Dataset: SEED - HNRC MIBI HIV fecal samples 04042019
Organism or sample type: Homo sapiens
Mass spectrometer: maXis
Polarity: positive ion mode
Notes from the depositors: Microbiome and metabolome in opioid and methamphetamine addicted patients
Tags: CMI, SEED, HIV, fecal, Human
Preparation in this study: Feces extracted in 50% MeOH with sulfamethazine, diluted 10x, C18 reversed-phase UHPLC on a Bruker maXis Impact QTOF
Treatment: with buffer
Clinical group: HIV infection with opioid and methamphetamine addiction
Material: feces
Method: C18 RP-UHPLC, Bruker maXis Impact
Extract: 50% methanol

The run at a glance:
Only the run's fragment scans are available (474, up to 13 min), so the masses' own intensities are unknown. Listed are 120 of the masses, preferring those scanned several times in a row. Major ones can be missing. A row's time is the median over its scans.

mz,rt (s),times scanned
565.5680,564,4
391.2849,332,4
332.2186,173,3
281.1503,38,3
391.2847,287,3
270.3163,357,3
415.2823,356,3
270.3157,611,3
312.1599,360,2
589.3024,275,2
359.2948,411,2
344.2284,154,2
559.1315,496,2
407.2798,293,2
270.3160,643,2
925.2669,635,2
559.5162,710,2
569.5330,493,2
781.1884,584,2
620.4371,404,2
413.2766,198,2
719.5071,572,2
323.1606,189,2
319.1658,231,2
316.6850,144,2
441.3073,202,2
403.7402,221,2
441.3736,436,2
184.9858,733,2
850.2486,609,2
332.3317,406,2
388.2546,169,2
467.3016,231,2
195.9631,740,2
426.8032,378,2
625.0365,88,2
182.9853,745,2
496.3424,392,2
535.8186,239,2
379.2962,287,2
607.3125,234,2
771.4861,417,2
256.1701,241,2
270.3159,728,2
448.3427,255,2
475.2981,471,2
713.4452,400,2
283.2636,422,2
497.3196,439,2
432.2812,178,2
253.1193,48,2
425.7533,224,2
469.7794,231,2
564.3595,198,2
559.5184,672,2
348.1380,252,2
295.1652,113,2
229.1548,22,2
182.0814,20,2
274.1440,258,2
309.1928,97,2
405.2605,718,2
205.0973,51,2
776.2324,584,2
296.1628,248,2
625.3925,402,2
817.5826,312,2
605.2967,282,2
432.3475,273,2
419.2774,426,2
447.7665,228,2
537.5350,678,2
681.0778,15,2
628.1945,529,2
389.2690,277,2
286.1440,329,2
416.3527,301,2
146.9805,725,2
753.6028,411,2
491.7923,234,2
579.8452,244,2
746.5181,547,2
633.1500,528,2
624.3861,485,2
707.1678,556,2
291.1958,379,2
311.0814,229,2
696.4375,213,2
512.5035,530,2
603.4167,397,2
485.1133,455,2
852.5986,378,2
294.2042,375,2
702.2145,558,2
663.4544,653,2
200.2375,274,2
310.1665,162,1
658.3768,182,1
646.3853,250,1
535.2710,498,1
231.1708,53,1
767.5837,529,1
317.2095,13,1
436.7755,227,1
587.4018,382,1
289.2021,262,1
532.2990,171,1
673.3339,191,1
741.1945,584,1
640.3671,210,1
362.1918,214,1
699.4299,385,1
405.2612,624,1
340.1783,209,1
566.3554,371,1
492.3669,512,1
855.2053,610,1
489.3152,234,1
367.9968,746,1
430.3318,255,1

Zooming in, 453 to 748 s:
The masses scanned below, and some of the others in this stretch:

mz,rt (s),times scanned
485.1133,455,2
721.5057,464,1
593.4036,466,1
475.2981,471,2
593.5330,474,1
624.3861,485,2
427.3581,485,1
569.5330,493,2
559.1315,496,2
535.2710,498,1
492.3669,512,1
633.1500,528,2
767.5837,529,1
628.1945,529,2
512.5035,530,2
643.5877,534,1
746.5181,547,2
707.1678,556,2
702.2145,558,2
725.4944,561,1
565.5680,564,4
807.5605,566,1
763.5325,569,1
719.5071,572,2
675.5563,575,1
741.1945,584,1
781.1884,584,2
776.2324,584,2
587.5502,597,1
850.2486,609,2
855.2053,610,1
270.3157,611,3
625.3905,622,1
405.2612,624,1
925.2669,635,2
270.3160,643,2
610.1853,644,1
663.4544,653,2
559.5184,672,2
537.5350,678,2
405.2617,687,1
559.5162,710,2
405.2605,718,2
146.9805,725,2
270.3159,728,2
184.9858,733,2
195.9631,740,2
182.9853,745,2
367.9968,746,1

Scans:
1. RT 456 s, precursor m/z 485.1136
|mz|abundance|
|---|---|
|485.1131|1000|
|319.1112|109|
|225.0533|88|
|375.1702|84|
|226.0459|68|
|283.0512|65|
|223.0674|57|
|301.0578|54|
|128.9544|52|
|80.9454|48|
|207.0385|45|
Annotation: Ion formula probably C23H21F3N2NaO3S+. This ion alone may not settle the call. Estimated probability 0.80.

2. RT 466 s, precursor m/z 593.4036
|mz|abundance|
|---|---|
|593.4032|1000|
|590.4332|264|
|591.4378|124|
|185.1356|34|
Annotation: Ion formula probably C32H58NaO8+. A better scan would help confirm this.

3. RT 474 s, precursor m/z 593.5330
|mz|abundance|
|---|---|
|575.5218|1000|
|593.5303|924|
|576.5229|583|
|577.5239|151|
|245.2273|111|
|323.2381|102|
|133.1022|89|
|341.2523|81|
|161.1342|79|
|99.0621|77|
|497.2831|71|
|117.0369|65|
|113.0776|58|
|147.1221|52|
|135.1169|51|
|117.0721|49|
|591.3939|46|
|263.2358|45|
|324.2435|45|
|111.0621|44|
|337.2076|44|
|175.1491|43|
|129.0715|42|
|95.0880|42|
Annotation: Losses from the precursor: H2O to 575.5218. By mass alone: 135.1169 C10H15+. Formula: undetermined. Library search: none.

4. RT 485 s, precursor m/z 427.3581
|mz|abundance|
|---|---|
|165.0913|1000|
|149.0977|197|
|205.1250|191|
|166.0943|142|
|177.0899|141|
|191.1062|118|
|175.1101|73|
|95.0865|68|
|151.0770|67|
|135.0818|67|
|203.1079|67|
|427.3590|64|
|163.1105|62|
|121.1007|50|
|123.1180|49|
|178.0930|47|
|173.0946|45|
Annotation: Ion C29H47O2+, likely [M+H]+ of C29H46O2; structure open. A better scan would help confirm this. Estimated probability 0.70.
Assigned peaks: 427.3590 C29H47O2+ (precursor); 191.1062 C12H15O2+; 165.0913 C10H13O2+; 121.1007 C9H13+; 95.0865 C7H11+

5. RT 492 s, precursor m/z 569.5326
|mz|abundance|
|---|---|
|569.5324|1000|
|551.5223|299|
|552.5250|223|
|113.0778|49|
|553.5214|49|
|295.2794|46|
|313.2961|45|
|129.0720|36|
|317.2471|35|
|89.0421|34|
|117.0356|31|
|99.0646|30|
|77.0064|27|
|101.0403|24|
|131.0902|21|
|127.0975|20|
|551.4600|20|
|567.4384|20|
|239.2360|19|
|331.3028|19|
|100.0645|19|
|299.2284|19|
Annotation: Losses from the precursor: H2O to 551.5223. By mass alone: 127.0975 C5H11N4+. Formula: undetermined. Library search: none.

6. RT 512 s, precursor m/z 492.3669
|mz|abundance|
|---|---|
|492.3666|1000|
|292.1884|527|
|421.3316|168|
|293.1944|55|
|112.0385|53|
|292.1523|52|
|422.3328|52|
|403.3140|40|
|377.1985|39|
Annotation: Ion C27H51NNaO5+, likely [M+Na]+ of C27H51NO5; structure open. Estimated probability 0.77.
Assigned peaks: 492.3666 C27H51NNaO5+ (precursor); 421.3316 C26H45O4+; 292.1884 C15H27NNaO3+; 292.1523 C14H23NNaO4+; 112.0385 C5H6NO2+

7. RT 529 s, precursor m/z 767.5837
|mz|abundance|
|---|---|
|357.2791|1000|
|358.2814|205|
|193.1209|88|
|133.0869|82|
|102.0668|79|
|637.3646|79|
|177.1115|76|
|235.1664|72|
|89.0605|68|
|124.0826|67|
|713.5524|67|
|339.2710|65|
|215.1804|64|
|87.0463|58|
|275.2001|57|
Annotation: Ion C48H79O7+, likely [M+H]+ of C48H78O7; structure open. A better scan would help confirm this. Estimated probability 0.85.
Assigned peaks: 713.5524 C48H73O4+; 357.2791 C24H37O2+; 275.2001 C18H27O2+; 215.1804 C16H23+
Chance of each structure for C48H78O7 [M+H]+: CC(CCC(=O)OC1CCC2(C)C(C1)CC(O)C1C2CCC2(C)C(C(C)CCC(=O)O)CCC12)C1CCC2C3C(O)CC4CC(O)CCC4(C)C3CCC12C, p=11%; CC(CCC(=O)OC1CCC2(C)C(CCC3C2CC(O)C2(C)C(C(C)CCC(=O)O)CCC32)C1)C1CCC2C3CCC4CC(O)CCC4(C)C3CC(O)C12C, p=8%; CC(CCC(=O)O)C1CCC2C3C(O)CC4CC(OC(=O)CCC(C)C5CCC6C7CCC8CC(O)CCC8(C)C7CC(O)C56C)CCC4(C)C3CCC12C, p=3%; CC(CCC(=O)OC1CCC2(C)C(C1)CC(O)C1C2CCC2(C)C(C(C)CCC(=O)O)CCC12)C1CCC2C3CC(O)C4CC(O)CCC4(C)C3CCC12C, p=3%; CC(CCC(=O)OC1CC2CC(O)CCC2(C)C2CCC3(C)C(C(C)CCC(=O)O)CCC3C12)C1CCC2C3C(O)CC4CC(O)CCC4(C)C3CCC12C, p=3%; something else, p=72%

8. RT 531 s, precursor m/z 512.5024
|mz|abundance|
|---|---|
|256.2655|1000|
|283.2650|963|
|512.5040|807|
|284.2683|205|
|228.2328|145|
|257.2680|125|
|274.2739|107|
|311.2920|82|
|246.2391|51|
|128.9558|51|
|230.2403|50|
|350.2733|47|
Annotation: Composition C32H66NO3+; not identified further. A better scan would help confirm this.

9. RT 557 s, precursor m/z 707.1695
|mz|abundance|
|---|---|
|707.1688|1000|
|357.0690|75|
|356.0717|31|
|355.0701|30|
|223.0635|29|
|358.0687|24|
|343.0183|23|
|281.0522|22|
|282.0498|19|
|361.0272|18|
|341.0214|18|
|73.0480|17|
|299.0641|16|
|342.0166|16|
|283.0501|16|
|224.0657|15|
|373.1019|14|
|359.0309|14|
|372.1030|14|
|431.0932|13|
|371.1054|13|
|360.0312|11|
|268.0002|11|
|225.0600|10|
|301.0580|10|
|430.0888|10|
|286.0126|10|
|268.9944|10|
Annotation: Formula: undetermined. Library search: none.

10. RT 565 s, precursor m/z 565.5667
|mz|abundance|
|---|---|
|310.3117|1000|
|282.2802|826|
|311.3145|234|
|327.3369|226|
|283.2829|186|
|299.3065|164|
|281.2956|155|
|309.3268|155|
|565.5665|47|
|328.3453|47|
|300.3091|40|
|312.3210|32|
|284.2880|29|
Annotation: [M+H]+ of C36H72N2O2; probably N-[2-(hexadecanoylamino)ethyl]octadecanamide, CCCCCCCCCCCCCCCCCC(=O)NCCNC(=O)CCCCCCCCCCCCCCC or a near isomer. Estimated probability 0.73. Class: Fatty Acyls.
Assigned peaks: 565.5665 C36H73N2O2+ (precursor); 327.3369 C20H43N2O+; 310.3117 C20H40NO+; 309.3268 C20H41N2+; 299.3065 C18H39N2O+; 282.2802 C18H36NO+; 281.2956 C18H37N2+

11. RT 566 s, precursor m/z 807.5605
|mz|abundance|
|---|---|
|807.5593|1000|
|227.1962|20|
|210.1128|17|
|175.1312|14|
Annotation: Composition C44H80NaO11+; not identified further. This ion alone may not settle the call.

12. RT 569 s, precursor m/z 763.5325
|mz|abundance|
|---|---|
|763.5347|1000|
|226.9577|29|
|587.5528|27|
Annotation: Ion formula probably C42H76NaO10+. This ion alone may not settle the call.

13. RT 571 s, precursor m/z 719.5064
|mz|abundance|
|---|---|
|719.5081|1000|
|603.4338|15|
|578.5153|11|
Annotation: Ion formula probably C40H72NaO9+. This ion alone may not settle the call.

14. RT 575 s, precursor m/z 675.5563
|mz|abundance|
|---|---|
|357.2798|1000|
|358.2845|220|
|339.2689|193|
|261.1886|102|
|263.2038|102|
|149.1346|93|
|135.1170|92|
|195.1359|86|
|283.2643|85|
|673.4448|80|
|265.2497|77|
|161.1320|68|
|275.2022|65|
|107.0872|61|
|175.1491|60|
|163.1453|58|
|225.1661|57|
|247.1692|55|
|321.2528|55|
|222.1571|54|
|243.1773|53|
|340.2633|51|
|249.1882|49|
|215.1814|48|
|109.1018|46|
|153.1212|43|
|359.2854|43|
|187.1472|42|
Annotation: Ion C42H75O6+, likely [M+H]+ of C42H74O6; structure open. A better scan would help confirm this. Estimated probability 0.78.
Assigned peaks: 357.2798 C24H37O2+; 339.2689 C24H35O+; 283.2643 C18H35O2+; 247.1692 C16H23O2+; 175.1491 C13H19+; 161.1320 C12H17+; 135.1170 C10H15+; 109.1018 C8H13+
Chance of each structure for C42H74O6 [M+H]+: CCCCCCC(O)CCCCCCCCCCC(=O)OC1CCC2(C)C(C1)CC(O)C1C2CCC2(C)C(C(C)CCC(=O)O)CCC12 (in silico), p=11%; CCCCCCCCCCCCCCCCCC(=O)OC1CCC2(C)C(C1)CC(O)C1C2CC(O)C2(C)C(C(C)CCC(=O)O)CCC12, p=4%; something else, p=85%

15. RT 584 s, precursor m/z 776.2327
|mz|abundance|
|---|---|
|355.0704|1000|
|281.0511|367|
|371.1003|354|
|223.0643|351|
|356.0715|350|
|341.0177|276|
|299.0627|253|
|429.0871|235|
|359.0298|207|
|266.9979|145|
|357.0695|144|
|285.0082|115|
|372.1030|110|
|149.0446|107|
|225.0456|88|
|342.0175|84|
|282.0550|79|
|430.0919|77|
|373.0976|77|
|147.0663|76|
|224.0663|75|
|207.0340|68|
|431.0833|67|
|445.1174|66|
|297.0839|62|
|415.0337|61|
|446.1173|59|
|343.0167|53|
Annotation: By mass alone: 149.0446 C5H9O5+, 147.0663 C7H7N4+. Formula: undetermined. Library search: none.

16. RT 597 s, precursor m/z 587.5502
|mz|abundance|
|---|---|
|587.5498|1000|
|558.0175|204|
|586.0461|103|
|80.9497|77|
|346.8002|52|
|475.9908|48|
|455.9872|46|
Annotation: Composition C36H72N2NaO2+; not identified further. This ion alone may not settle the call.

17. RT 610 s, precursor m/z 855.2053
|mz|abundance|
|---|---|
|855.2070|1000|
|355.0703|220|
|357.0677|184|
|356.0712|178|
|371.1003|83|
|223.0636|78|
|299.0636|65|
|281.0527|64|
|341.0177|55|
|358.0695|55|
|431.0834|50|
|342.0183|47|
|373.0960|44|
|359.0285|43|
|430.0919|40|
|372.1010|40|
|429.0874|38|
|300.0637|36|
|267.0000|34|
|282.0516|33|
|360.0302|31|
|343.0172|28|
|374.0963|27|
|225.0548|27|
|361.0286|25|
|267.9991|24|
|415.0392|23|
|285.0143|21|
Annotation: Formula: undetermined. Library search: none.

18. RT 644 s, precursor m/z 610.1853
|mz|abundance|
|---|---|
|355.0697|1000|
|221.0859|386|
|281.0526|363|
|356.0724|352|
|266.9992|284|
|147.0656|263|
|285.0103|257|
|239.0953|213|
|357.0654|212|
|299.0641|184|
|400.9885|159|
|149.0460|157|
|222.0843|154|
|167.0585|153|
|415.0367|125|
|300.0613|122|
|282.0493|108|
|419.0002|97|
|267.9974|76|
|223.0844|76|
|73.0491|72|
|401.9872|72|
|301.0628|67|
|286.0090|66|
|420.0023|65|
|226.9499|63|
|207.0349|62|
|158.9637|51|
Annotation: By mass alone: 149.0460 C6H5N4O+, 147.0656 C6H11O4+. Formula: undetermined. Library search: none.

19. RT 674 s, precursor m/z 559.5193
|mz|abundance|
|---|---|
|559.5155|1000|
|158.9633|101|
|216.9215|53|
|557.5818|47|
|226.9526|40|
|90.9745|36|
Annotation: Composition C34H68N2NaO2+; not identified further. This ion alone may not settle the call.

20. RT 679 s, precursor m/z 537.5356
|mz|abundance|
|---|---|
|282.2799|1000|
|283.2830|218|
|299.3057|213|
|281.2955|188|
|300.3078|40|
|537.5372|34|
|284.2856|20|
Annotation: [M+H]+ of C34H68N2O2; a weak lead is N-[2-(hexadecanoylamino)ethyl]hexadecanamide, CCCCCCCCCCCCCCCC(=O)NCCNC(=O)CCCCCCCCCCCCCCC or something close to it. Estimated probability 0.68.
Assigned peaks: 537.5372 C34H69N2O2+ (precursor); 299.3057 C18H39N2O+; 282.2799 C18H36NO+; 281.2955 C18H37N2+

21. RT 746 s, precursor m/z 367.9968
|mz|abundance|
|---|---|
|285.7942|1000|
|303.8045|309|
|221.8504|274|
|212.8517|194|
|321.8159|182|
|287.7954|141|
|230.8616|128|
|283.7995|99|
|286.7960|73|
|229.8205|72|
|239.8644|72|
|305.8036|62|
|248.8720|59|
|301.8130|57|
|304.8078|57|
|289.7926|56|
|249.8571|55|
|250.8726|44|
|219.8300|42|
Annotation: Likely inorganic or metal-containing ion. Estimated probability 0.65.

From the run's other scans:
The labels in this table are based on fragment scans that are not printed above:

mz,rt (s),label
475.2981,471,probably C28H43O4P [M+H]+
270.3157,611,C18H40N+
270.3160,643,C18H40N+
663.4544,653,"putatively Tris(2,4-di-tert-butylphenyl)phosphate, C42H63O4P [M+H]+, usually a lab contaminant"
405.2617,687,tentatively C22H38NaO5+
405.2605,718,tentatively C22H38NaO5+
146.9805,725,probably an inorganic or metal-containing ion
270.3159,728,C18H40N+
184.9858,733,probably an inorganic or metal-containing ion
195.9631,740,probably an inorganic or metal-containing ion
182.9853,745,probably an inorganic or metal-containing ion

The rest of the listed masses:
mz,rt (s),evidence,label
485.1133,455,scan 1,tentatively C23H21F3N2NaO3S+
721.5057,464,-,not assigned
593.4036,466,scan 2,tentatively C32H58NaO8+
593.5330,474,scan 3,not assigned
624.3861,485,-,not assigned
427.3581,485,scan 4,probably C29H46O2 [M+H]+
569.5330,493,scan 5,not assigned
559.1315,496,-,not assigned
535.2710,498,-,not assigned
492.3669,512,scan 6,probably C27H51NO5 [M+Na]+
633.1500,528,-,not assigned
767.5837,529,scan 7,probably C48H78O7 [M+H]+
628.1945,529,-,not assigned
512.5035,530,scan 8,probably C32H66NO3+
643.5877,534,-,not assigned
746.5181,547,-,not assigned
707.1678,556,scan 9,not assigned
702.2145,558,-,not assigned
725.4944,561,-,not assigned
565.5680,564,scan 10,"likely N-[2-(hexadecanoylamino)ethyl]octadecanamide or an isomer, C36H72N2O2 [M+H]+, usually a lab contaminant"
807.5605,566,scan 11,probably C44H80NaO11+
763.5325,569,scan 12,tentatively C42H76NaO10+
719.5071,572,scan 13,tentatively C40H72NaO9+
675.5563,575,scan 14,probably C42H74O6 [M+H]+
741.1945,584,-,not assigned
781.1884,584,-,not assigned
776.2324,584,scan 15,not assigned
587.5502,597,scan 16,probably C36H72N2NaO2+
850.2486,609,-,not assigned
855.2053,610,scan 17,not assigned
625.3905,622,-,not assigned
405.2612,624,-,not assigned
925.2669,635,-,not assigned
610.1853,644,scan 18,not assigned
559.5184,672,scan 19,probably C34H68N2NaO2+
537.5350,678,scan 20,"tentatively N-[2-(hexadecanoylamino)ethyl]hexadecanamide or an isomer, C34H68N2O2 [M+H]+, usually a lab contaminant"
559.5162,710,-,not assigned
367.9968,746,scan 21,probably an inorganic or metal-containing ion